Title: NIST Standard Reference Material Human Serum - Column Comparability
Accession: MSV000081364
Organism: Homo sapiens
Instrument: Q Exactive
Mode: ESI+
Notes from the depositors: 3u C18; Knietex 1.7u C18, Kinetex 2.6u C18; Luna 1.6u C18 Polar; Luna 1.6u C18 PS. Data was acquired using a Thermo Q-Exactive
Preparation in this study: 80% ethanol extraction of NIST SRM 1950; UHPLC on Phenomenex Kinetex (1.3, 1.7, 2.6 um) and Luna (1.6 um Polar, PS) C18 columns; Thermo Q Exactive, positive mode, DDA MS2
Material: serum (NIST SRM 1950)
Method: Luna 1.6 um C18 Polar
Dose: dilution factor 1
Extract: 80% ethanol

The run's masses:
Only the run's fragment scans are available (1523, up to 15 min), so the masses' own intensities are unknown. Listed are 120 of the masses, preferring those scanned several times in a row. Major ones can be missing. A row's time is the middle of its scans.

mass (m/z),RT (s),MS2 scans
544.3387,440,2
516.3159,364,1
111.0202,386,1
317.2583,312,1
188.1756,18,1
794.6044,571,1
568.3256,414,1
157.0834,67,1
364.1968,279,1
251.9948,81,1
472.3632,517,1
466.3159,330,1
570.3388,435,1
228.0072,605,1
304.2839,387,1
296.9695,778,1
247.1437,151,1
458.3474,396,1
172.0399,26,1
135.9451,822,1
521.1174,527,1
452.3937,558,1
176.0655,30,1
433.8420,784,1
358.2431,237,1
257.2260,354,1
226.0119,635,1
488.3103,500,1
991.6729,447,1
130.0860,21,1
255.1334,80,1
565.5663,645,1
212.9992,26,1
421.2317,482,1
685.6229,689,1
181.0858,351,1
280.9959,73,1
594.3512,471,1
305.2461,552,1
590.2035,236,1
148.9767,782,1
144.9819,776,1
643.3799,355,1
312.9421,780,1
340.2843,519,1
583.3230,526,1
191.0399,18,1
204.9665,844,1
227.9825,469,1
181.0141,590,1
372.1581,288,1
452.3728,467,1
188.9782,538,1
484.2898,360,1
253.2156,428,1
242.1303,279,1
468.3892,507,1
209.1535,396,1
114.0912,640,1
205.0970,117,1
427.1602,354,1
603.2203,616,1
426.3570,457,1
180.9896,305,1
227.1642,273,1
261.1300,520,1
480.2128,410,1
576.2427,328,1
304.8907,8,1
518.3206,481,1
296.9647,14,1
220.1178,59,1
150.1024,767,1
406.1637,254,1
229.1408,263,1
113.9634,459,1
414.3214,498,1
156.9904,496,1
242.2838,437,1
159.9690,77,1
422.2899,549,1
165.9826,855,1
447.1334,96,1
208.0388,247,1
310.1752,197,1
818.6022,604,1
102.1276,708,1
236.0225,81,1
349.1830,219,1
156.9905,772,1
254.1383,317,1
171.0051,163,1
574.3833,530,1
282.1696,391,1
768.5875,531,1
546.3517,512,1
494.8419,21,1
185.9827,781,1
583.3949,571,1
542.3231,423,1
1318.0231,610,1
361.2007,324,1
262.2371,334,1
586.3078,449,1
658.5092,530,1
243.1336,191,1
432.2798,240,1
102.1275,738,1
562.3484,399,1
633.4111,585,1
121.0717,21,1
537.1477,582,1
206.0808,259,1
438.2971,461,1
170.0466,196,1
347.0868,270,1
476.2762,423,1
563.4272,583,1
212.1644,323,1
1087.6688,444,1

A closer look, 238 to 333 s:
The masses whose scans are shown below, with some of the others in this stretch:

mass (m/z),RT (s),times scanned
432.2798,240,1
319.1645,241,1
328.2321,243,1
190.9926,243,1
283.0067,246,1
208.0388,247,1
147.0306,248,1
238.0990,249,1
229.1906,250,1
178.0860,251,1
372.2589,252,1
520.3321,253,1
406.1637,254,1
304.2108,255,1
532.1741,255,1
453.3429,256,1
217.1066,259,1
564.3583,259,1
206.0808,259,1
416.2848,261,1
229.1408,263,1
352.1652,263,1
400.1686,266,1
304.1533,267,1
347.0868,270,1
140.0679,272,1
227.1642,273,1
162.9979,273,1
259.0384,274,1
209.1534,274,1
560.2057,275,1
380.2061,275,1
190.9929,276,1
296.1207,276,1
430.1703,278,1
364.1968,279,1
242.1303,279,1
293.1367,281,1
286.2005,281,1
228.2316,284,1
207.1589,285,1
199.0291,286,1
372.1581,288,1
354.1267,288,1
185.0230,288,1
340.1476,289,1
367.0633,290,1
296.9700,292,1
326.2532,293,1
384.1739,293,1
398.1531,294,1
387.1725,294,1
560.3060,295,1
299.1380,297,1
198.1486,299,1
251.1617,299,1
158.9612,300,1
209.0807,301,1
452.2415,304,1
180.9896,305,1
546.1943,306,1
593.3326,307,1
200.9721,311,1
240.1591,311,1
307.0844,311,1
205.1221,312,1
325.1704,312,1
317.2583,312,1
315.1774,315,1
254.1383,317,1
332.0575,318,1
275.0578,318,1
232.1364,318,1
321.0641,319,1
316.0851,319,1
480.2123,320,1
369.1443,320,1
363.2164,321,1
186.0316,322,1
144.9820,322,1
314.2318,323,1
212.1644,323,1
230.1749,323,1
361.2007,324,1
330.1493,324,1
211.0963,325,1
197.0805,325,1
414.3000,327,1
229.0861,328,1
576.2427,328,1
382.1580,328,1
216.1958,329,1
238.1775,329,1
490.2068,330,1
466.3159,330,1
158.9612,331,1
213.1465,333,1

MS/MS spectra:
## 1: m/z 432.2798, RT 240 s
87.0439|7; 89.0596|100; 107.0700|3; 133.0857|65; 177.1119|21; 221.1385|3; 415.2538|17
Likely Nonaethylene glycol, OCCOCCOCCOCCOCCOCCOCCOCCOCCO (C18H38O10, [M+NH4]+). Estimated probability 0.78. Likely class: Organooxygen compounds.
Peaks: 415.2538: C18H39O10+ loss of NH3; 177.1119: C8H17O4+ (piece *CCOCCOCCOCCO); 133.0857: C6H13O3+ (piece *CCOCCOCCO); 89.0596: C4H9O2+ (piece *CCOCCO); 87.0439: C4H7O2+
Possible structures for C18H38O10 [M+NH4]+ (probability): Nonaethylene glycol, OCCOCCOCCOCCOCCOCCOCCOCCOCCO (78%); not listed (22%)

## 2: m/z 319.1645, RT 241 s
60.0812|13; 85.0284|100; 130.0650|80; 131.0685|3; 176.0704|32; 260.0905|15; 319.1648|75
Tentatively C[N+](C)(C)CC(CC(=O)[O-])OC(=O)Cc1c[nH]c2ccccc12 (C17H22N2O4, [M+H]+). Estimated probability 0.63. Likely class: Indoles and derivatives.
Peaks: 319.1648: precursor; 260.0905: C14H14NO4+ loss of C3H9N; 176.0704: C10H10NO2+ loss of C7H13NO2; 130.0650: C9H8N+ loss of C8H15NO4; 85.0284: C4H5O2+; 60.0812: C3H10N+
Possible structures for C17H22N2O4 [M+H]+ (probability): C[N+](C)(C)CC(CC(=O)[O-])OC(=O)Cc1c[nH]c2ccccc12 (63%); not listed (37%)

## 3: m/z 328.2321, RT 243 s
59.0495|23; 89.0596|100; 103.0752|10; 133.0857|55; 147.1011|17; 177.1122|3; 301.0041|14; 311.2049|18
Tentatively COCCOCCOCCOCCOCCOCCOC (C14H30O7, [M+NH4]+). Estimated probability 0.60. Likely class: Organooxygen compounds.
Peaks: 147.1011: C7H15O3+; 133.0857: C6H13O3+; 103.0752: C5H11O2+; 89.0596: C4H9O2+; 59.0495: C3H7O+
Possible structures for C14H30O7 [M+NH4]+ (probability): COCCOCCOCCOCCOCCOCCOC (60%); not listed (40%)

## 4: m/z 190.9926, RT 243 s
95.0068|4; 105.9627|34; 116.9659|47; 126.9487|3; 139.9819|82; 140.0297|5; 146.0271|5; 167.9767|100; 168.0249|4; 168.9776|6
Likely inorganic or metal-containing ion. Estimated probability 0.80.

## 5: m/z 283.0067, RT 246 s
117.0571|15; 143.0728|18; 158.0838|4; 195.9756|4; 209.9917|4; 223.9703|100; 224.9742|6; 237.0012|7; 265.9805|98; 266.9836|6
[M+H]+ of C11H11BrN2O2; a weak lead is 5-Bromo-tryptophan, NC(Cc1c[nH]c2ccc(Br)cc12)C(=O)O or something close to it. Estimated probability 0.51. Likely class: Indoles and derivatives.
Peaks: 265.9805: C11H9BrNO2+ loss of NH3; 237.0012: C10H10BrN2+ loss of CH2O2; 223.9703: C9H7BrNO+ loss of C2H5NO; 209.9917: C9H9BrN+ loss of C2H3NO2; 143.0728: C10H9N+•; 117.0571: C8H7N+•
Possible structures for C11H11BrN2O2 [M+H]+ (probability): 5-Bromo-tryptophan, NC(Cc1c[nH]c2ccc(Br)cc12)C(=O)O (22%); 2-amino-3-(6-bromo-1H-indol-3-yl)propanoic acid, NC(Cc1c[nH]c2cc(Br)ccc12)C(=O)O (18%); not listed (60%)

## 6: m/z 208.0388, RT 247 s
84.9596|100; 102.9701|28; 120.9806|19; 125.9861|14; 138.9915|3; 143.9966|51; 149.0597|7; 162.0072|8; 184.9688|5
Reads as calcium adduct ion (CaC7H10N3O2+). Estimated probability 0.80.

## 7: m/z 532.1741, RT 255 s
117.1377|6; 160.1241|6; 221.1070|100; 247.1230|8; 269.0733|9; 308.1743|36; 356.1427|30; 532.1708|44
C25H30N3O8S+; most likely C25H29N3O8S as [M+H]+. No structure assigned. Estimated probability 0.85. Likely class: Benzothiazepines.
Peaks: 532.1708: precursor; 356.1427: C19H22N3O2S+ loss of C6H8O6; 308.1743: C19H22N3O+; 269.0733: C15H13N2OS+; 247.1230: C17H15N2+; 221.1070: C15H13N2+; 117.1377: C6H17N2+
Possible structures for C25H29N3O8S [M+H]+ (probability): O=C(O)C1OC(OCCN2CCN(C3=Nc4ccccc4[S+]([O-])c4ccccc43)CC2)C(O)C(O)C1O (in silico) (13%); not listed (87%)

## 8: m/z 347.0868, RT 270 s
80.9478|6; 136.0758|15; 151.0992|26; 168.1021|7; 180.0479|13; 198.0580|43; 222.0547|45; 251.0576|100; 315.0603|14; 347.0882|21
[M+H]+ of C16H14N2O7; a weak lead is COC(=O)c1c(C)nc(CO)c(C(=O)O)c1-c1ccccc1[N+](=O)[O-] or something close to it. Estimated probability 0.51. Likely class: Benzene and substituted derivatives. This scan alone may not settle the call.
Peaks: 347.0882: precursor; 315.0603: C15H11N2O6+ loss of CH4O; 251.0576: C15H9NO3+•; 222.0547: C14H8NO2+ loss of C2H7NO5; 136.0758: C8H10NO+
Possible structures for C16H14N2O7 [M+H]+ (probability): COC(=O)c1c(C)nc(CO)c(C(=O)O)c1-c1ccccc1[N+](=O)[O-] (28%); COC(=O)c1c(C)nc(CO)c(C(=O)O)c1-c1cccc([N+](=O)[O-])c1 (in silico) (3%); not listed (69%)

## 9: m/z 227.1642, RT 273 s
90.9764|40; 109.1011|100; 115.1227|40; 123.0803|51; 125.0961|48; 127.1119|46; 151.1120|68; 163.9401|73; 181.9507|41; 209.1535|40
C13H23O3+; most likely C13H22O3 as [M+H]+. No structure assigned. This scan alone may not settle the call. Estimated probability 0.88.
Peaks: 209.1535: C13H21O2+ loss of H2O; 151.1120: C10H15O+ loss of C3H8O2; 127.1119: C8H15O+ loss of C5H8O2; 125.0961: C8H13O+ loss of C5H10O2; 123.0803: C8H11O+ loss of C5H12O2; 109.1011: C8H13+ loss of C5H10O3
Possible structures for C13H22O3 [M+H]+ (probability): 6,6-dimethyl-2,5,10-undecanetrione, CC(=O)CCCC(C)(C)C(=O)CCC(C)=O (17%); not listed (83%)

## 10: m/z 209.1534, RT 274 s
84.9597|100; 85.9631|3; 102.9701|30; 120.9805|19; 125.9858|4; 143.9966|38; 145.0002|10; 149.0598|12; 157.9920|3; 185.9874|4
Appears at about the same time as scan 9, and the two masses fit one molecule, C13H22O3, as [M+H]+ there and [M+H-H2O]+ here. So this ion is probably C13H21O2+.

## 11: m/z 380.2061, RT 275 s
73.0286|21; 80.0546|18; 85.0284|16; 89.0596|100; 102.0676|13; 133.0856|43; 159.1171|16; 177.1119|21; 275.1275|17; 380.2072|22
Ion formula probably C20H30NO6+. Estimated probability 0.80.
Peaks: 380.2072: precursor; 275.1275: C16H19O4+ loss of C4H11NO2; 177.1119: C8H17O4+; 159.1171: C12H15+; 133.0856: C6H13O3+; 89.0596: C4H9O2+; 85.0284: C4H5O2+; 73.0286: C3H5O2+

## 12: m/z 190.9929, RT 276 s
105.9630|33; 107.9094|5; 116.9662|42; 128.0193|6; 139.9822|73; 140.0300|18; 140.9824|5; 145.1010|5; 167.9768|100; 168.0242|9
Likely inorganic or metal-containing ion. Estimated probability 0.80.

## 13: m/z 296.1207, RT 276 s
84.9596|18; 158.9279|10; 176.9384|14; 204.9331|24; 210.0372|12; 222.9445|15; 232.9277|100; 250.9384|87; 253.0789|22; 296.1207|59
Ion formula C17H18N3S+; adduct and structure open. Some main peaks are unassigned, so the spectrum may be mixed.

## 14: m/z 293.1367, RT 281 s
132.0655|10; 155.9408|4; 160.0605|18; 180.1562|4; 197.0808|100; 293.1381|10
By mass alone: 132.0655 C5H10NO3+.

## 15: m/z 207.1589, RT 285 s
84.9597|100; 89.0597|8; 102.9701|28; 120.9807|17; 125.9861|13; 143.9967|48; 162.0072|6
Ion formula probably C10H23O4+. Another ion of the same compound would help confirm this. Some main peaks are unassigned, so the spectrum may be mixed.

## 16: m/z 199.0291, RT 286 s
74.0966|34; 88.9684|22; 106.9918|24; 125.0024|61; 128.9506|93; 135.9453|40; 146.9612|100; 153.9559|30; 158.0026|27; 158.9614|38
Likely inorganic or metal-containing ion. Estimated probability 0.80.

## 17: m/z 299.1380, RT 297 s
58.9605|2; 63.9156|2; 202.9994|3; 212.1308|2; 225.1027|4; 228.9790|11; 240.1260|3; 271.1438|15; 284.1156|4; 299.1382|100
Ion formula probably C17H19N2O3+. Estimated probability 0.54.
Peaks: 299.1382: precursor; 284.1156: C16H16N2O3+•; 271.1438: C16H19N2O2+ loss of CO; 240.1260: C15H16N2O+•; 225.1027: C14H13N2O+ loss of C3H6O2; 212.1308: C14H16N2+•

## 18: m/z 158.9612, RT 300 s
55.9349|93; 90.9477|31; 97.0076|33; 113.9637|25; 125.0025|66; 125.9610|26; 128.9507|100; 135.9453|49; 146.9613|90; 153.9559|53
Likely inorganic or metal-containing ion. Estimated probability 0.80.

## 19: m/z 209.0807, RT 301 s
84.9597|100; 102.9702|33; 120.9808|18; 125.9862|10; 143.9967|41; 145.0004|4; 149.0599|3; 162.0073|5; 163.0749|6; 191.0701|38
Ion formula C11H13O4+; adduct and structure open. This scan alone may not settle the call. Some main peaks are unassigned, so the spectrum may be mixed.

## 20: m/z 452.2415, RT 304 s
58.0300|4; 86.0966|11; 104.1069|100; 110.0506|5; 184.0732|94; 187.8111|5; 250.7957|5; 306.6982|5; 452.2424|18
C20H39NO8P+; most likely C20H38NO8P as [M+H]+. No structure assigned. Estimated probability 0.82. Likely class: Glycerophospholipids.
Peaks: 452.2424: precursor; 184.0732: C5H15NO4P+; 104.1069: C5H14NO+; 86.0966: C5H12N+

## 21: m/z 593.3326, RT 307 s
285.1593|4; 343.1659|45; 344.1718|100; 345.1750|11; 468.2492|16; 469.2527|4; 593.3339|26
C33H45N4O6+; most likely C33H44N4O6 as [M+H]+. No structure assigned. Estimated probability 0.74. Likely class: Tetrapyrroles and derivatives.
Peaks: 593.3339: precursor; 468.2492: C26H34N3O5+ loss of C7H11NO; 344.1718: C19H24N2O4+•; 343.1659: C19H23N2O4+
Possible structures for C33H44N4O6 [M+H]+ (probability): CCC1=C(C)C(Cc2[nH]c(C=C3N=C(CC4NC(=O)C(C)C4CC)C(C)=C3CCC(=O)O)c(CCC(=O)O)c2C)NC1=O (in silico) (16%); not listed (84%)

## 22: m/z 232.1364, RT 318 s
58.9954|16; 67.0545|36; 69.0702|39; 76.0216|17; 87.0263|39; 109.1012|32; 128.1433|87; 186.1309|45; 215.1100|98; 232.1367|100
Likely 2-heptyl-1,3-thiazolidine-4-carboxylic acid, CCCCCCCC1NC(C(=O)O)CS1 (C11H21NO2S, [M+H]+). Estimated probability 0.71. Likely class: Carboxylic acids and derivatives.
Peaks: 232.1367: precursor; 215.1100: C11H19O2S+ loss of NH3; 186.1309: C10H20NS+ loss of CH2O2; 128.1433: C8H18N+ loss of C3H4O2S; 109.1012: C8H13+ loss of C3H9NO2S; 87.0263: C4H7S+ loss of C7H15NO2; 76.0216: C2H6NS+ loss of C9H16O2; 69.0702: C5H9+ loss of C6H13NO2S; 67.0545: C5H7+ loss of C6H15NO2S; 58.9954: C2H3S+ loss of C9H19NO2
Possible structures for C11H21NO2S [M+H]+ (probability): 2-heptyl-1,3-thiazolidine-4-carboxylic acid, CCCCCCCC1NC(C(=O)O)CS1 (71%); 2-heptan-3-yl-1,3-thiazolidine-4-carboxylic acid, CCCCC(CC)C1NC(C(=O)O)CS1 (3%); not listed (26%)

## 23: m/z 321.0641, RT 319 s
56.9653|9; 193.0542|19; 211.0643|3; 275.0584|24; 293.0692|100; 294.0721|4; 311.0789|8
Reads as calcium adduct ion (CaC14H17O6+). Estimated probability 0.68.

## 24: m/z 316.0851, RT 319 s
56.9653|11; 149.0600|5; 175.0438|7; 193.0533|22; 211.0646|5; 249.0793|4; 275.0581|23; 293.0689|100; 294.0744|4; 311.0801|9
Reads as calcium adduct ion (CaC15H18NO4+). Estimated probability 0.67.

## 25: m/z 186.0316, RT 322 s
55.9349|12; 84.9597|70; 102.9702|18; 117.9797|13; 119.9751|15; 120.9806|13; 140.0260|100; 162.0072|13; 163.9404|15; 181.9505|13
Likely inorganic or metal-containing ion. Estimated probability 0.80.

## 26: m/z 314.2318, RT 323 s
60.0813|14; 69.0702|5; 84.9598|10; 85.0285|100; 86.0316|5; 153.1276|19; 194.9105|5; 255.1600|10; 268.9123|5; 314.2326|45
acylcarnitine; CAR 10:1; C17H31NO4; [M+H]+.
Peaks: 314.2326: precursor; 153.1276: C10H17O+ loss of C7H15NO3; 85.0285: C4H5O2+; 69.0702: C5H9+; 60.0813: C3H10N+

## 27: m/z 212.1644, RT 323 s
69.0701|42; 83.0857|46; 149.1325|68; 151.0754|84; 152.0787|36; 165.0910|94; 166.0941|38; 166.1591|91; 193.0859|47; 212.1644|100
Ion formula C12H22NO2+; adduct and structure open. Estimated probability 1.00.
Peaks: 212.1644: precursor; 166.1591: C11H20N+ loss of CH2O2; 149.1325: C11H17+ loss of CH5NO2; 83.0857: C6H11+ loss of C6H11NO2; 69.0701: C5H9+ loss of C7H13NO2

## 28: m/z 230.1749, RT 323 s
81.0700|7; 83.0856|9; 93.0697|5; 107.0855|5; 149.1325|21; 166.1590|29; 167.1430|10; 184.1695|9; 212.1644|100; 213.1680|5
C12H24NO3+; most likely C12H23NO3 as [M+H]+. No structure assigned. Estimated probability 0.98. Likely class: Fatty Acyls.
Peaks: 212.1644: C12H22NO2+ loss of H2O; 184.1695: C11H22NO+ loss of CH2O2; 167.1430: C11H19O+ loss of CH5NO2; 166.1590: C11H20N+ loss of CH2O2 + H2O; 149.1325: C11H17+; 107.0855: C8H11+; 93.0697: C7H9+; 83.0856: C6H11+ loss of C6H13NO3; 81.0700: C6H9+ loss of C6H15NO3
Possible structures for C12H23NO3 [M+H]+ (probability): 12-amino-12-oxododecanoic acid, NC(=O)CCCCCCCCCCC(=O)O (in silico) (21%); not listed (79%)

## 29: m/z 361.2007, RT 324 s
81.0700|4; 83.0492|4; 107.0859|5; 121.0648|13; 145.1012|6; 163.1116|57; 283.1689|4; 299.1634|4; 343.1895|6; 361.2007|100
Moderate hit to Cortisone, CC12CCC(=O)C=C1CCC1C2C(=O)CC2(C)C1CCC2(O)C(=O)CO; C21H28O5 as [M+H]+. The formula is firmer than the structure. Belongs to Lipids and lipid-like molecules / Steroids and steroid derivatives.
Peaks: 361.2007: precursor; 163.1116: C11H15O+ loss of C10H14O4; 145.1012: C11H13+; 121.0648: C8H9O+; 107.0859: C8H11+

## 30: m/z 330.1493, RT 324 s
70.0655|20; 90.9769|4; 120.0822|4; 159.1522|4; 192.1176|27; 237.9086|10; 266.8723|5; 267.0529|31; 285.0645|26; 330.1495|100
Ion formula C19H21FNO3+; adduct and structure open.

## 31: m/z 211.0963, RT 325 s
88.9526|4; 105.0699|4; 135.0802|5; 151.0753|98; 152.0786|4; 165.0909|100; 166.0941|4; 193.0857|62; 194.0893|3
[M+H]+ of C11H14O4; a weak lead is 3-(3,5-dimethoxyphenyl)propanoic acid, COc1cc(CCC(=O)O)cc(OC)c1 or something close to it. Estimated probability 0.51. Likely class: Phenylpropanoic acids.
Peaks: 193.0857: C11H13O3+ loss of H2O; 165.0909: C10H13O2+ loss of CH2O2; 151.0753: C9H11O2+ loss of C2H4O2; 135.0802: C9H11O+ loss of C2H4O3; 105.0699: C8H9+ loss of C3H6O4
Possible structures for C11H14O4 [M+H]+ (probability): 3-(3,5-dimethoxyphenyl)propanoic acid, COc1cc(CCC(=O)O)cc(OC)c1 (38%); not listed (62%)

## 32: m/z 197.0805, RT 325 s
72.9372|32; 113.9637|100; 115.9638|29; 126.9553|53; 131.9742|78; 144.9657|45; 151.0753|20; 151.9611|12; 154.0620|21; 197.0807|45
Ion formula probably C10H13O4+. The call may need more than this one scan. Some main peaks are unassigned, so the spectrum may be mixed.

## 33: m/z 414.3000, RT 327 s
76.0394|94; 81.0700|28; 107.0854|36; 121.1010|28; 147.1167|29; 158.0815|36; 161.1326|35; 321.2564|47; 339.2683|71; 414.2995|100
[M+H-2H2O]+, C26H43NO5, CC(CCC(=O)NCC(=O)O)C1CCC2C3C(O)CC4CC(O)CCC4(C)C3CCC12C, Glycoursodeoxycholic acid [level 2]. Class: Steroids and steroid derivatives.
Peaks: 414.2995: precursor; 339.2683: C24H35O+ loss of C2H5NO2; 321.2564: C24H33+ loss of C2H7NO3; 161.1326: C12H17+; 158.0815: C7H12NO3+ (piece *C(C)CCC(=O)NCC(=O)O); 147.1167: C11H15+; 121.1010: C9H13+; 107.0854: C8H11+; 81.0700: C6H9+; 76.0394: C2H6NO2+

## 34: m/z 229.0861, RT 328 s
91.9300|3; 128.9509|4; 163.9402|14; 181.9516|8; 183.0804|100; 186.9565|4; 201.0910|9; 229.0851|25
Mass differences fit CH2O2 to 183.0804. Ranked ion formulas (unconfirmed): C14H13O3+ 0.67. If right, neutral C14H12O3, [M+H]+. If C14H13O3+: assigned ions: 201.0910 C13H13O2+, 183.0804 C13H11O+.

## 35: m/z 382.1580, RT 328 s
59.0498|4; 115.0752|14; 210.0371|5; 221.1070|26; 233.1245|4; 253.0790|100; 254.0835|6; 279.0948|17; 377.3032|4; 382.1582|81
C21H24N3O2S+; most likely C21H23N3O2S as [M+H]+. No structure assigned. Estimated probability 0.97. Likely class: Benzothiazepines.
Peaks: 382.1582: precursor; 279.0948: C17H15N2S+ loss of C4H9NO2; 253.0790: C15H13N2S+ loss of C6H11NO2; 221.1070: C15H13N2+ loss of C6H11NO2S; 210.0371: C13H8NS+ loss of C8H16N2O2; 115.0752: C6H11O2+

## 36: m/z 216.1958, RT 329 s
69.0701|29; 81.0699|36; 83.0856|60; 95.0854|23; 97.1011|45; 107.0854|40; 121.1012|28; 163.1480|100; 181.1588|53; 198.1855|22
Ion formula C12H26NO2+; adduct and structure open. Estimated probability 1.00. Likely class: Fatty Acyls.
Peaks: 198.1855: C12H24NO+ loss of H2O; 181.1588: C12H21O+ loss of H2O + NH3; 163.1480: C12H19+ loss of 2 H2O + NH3; 121.1012: C9H13+; 107.0854: C8H11+; 97.1011: C7H13+ loss of C5H13NO2; 95.0854: C7H11+; 83.0856: C6H11+ loss of C6H15NO2; 81.0699: C6H9+; 69.0701: C5H9+ loss of C7H17NO2

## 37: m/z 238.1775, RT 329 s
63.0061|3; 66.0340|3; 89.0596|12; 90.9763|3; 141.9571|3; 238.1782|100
Ion formula C12H25NNaO2+; adduct and structure open. Another ion of the same compound would help confirm this. Estimated probability 0.98.
Peaks: 238.1782: precursor; 66.0340: C4H4N+

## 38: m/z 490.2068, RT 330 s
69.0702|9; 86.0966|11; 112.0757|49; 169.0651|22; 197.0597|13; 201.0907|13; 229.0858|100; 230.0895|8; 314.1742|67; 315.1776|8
C25H32NO9+; most likely C25H31NO9 as [M+H]+. No structure assigned. Estimated probability 0.89. Likely class: Organooxygen compounds.
Peaks: 314.1742: C19H24NO3+ loss of C6H8O6; 229.0858: C14H13O3+; 201.0907: C13H13O2+; 197.0597: C13H9O2+; 169.0651: C12H9O+; 112.0757: C6H10NO+; 86.0966: C5H12N+; 69.0702: C5H9+
Possible structures for C25H31NO9 [M+H]+ (probability): COc1cc(C=CC=CC=CC(=O)N2CCCCC2)ccc1OC1OC(C(=O)O)C(O)C(O)C1O (in silico) (15%); not listed (85%)

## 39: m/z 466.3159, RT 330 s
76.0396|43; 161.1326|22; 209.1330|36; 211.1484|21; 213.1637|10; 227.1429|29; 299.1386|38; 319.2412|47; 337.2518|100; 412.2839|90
C26H43NO6, [M+H]+: glycocholic acid or an isomer (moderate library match). CC(CCC(O)=NCC(=O)O)C1CCC2C3C(O)CC4CC(O)CCC4(C)C3CC(O)C12C. Class: Lipids and lipid-like molecules / Steroids and steroid derivatives.
Peaks: 412.2839: C26H38NO3+ loss of 3 H2O; 337.2518: C24H33O+; 319.2412: C24H31+; 227.1429: C16H19O+; 213.1637: C16H21+; 211.1484: C16H19+; 209.1330: C16H17+; 161.1326: C12H17+; 76.0396: C2H6NO2+

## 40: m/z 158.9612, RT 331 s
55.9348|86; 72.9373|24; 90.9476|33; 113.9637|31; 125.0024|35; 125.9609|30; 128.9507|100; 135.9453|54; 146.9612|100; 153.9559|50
Likely inorganic or metal-containing ion. Estimated probability 0.80.

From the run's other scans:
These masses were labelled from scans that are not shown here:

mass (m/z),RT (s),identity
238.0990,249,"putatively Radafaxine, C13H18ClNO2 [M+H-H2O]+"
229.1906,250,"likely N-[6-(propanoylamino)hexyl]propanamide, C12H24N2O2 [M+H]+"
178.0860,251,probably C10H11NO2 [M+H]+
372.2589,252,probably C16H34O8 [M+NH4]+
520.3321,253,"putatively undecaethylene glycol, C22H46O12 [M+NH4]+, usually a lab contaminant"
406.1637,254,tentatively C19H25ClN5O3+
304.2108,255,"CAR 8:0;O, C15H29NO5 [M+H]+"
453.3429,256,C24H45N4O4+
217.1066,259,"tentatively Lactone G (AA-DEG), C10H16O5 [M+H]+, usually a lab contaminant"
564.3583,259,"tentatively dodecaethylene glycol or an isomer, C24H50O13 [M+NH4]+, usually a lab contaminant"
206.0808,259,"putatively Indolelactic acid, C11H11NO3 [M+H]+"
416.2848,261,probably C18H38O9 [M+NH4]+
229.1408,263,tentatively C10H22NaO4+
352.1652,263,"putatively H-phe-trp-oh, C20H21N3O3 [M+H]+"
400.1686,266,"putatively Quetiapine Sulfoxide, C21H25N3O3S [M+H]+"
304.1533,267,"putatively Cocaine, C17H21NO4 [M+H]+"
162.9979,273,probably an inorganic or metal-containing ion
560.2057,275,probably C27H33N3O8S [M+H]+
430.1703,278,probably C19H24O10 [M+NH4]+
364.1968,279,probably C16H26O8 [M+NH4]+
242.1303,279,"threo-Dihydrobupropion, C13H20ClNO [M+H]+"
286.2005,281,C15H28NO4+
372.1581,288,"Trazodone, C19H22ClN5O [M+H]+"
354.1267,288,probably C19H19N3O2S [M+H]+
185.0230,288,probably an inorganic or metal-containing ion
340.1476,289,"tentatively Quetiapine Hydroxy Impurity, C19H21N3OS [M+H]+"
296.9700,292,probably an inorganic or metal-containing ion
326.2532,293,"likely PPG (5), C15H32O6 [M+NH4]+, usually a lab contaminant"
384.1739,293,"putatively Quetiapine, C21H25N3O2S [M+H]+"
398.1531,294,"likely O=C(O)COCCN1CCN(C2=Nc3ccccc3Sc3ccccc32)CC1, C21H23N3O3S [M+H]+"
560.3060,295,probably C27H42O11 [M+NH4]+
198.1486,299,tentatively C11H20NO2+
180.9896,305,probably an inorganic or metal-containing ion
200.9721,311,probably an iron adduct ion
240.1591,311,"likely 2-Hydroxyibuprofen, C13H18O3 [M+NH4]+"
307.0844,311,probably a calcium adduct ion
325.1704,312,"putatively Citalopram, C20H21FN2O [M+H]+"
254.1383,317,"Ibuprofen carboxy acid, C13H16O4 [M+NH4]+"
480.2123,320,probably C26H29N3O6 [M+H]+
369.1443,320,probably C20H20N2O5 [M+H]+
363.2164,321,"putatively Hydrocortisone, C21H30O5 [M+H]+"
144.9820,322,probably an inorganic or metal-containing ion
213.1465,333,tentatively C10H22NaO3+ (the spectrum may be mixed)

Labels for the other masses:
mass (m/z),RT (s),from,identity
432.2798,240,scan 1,"likely Nonaethylene glycol, C18H38O10 [M+NH4]+, usually a lab contaminant"
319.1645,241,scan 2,"tentatively C[N+](C)(C)CC(CC(=O)[O-])OC(=O)Cc1c[nH]c2ccccc12, C17H22N2O4 [M+H]+"
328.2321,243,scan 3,"tentatively COCCOCCOCCOCCOCCOCCOC, C14H30O7 [M+NH4]+, usually a lab contaminant"
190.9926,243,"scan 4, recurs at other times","probably an inorganic or metal-containing ion (perhaps background, or a peak's tail)"
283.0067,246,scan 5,"tentatively 5-Bromo-tryptophan or an isomer, C11H11BrN2O2 [M+H]+"
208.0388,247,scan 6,probably a calcium adduct ion
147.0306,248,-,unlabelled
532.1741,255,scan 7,probably C25H29N3O8S [M+H]+
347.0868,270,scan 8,"tentatively COC(=O)c1c(C)nc(CO)c(C(=O)O)c1-c1ccccc1[N+](=O)[O-] or an isomer, C16H14N2O7 [M+H]+"
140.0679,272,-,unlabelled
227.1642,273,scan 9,probably C13H22O3 [M+H]+
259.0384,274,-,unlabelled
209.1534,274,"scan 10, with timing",probably [M+H-H2O]+ of the molecule that gives 227.1642 (C13H22O3)
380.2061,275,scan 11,tentatively C20H30NO6+
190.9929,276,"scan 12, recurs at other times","probably an inorganic or metal-containing ion (perhaps background, or a peak's tail)"
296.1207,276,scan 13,probably C17H18N3S+ (the spectrum may be mixed)
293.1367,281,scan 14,unlabelled
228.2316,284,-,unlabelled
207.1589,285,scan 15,tentatively C10H23O4+ (the spectrum may be mixed)
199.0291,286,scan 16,probably an inorganic or metal-containing ion
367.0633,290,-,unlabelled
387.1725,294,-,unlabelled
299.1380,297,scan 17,tentatively C17H19N2O3+
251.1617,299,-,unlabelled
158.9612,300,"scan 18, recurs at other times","probably an inorganic or metal-containing ion (perhaps background, or a peak's tail)"
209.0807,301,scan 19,probably C11H13O4+ (the spectrum may be mixed)
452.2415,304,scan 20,probably C20H38NO8P [M+H]+
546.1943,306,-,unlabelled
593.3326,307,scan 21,probably C33H44N4O6 [M+H]+
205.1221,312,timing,probably [M+H-H2O]+ of the molecule that gives 240.1591 (likely 2-Hydroxyibuprofen)
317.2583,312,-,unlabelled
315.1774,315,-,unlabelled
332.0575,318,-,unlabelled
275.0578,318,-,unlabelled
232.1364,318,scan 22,"likely 2-heptyl-1,3-thiazolidine-4-carboxylic acid, C11H21NO2S [M+H]+"
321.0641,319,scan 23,probably a calcium adduct ion
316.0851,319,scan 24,probably a calcium adduct ion
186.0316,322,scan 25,probably an inorganic or metal-containing ion
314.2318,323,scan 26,"CAR 10:1, C17H31NO4 [M+H]+"
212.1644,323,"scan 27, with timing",probably [M+H-H2O]+ of the molecule that gives 230.1749 (C12H23NO3)
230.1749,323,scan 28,probably C12H23NO3 [M+H]+
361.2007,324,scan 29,"tentatively Cortisone or an isomer, C21H28O5 [M+H]+"
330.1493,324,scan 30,probably C19H21FNO3+
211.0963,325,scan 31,"tentatively 3-(3,5-dimethoxyphenyl)propanoic acid or an isomer, C11H14O4 [M+H]+"
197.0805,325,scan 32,tentatively C10H13O4+ (the spectrum may be mixed)
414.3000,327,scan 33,"putatively Glycoursodeoxycholic acid, C26H43NO5 [M+H-2H2O]+"
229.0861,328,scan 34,unlabelled
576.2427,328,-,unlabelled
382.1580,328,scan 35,probably C21H23N3O2S [M+H]+
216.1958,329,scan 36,C12H26NO2+
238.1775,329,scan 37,probably C12H25NNaO2+
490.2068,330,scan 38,probably C25H31NO9 [M+H]+
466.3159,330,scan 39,"tentatively glycocholic acid or an isomer, C26H43NO6 [M+H]+"
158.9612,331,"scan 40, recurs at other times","probably an inorganic or metal-containing ion (perhaps background, or a peak's tail)"

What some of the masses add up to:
- At 273 s, 2 masses probably come from one molecule, C13H22O3: 227.1642 [M+H]+ and 209.1534 [M+H-H2O]+.
- At 311 s, 2 masses probably come from one molecule, likely 2-Hydroxyibuprofen (C13H18O3): 240.1591 [M+NH4]+ and 205.1221 [M+H-H2O]+.
- At 323 s, 2 masses probably come from one molecule, C12H23NO3: 230.1749 [M+H]+ and 212.1644 [M+H-H2O]+.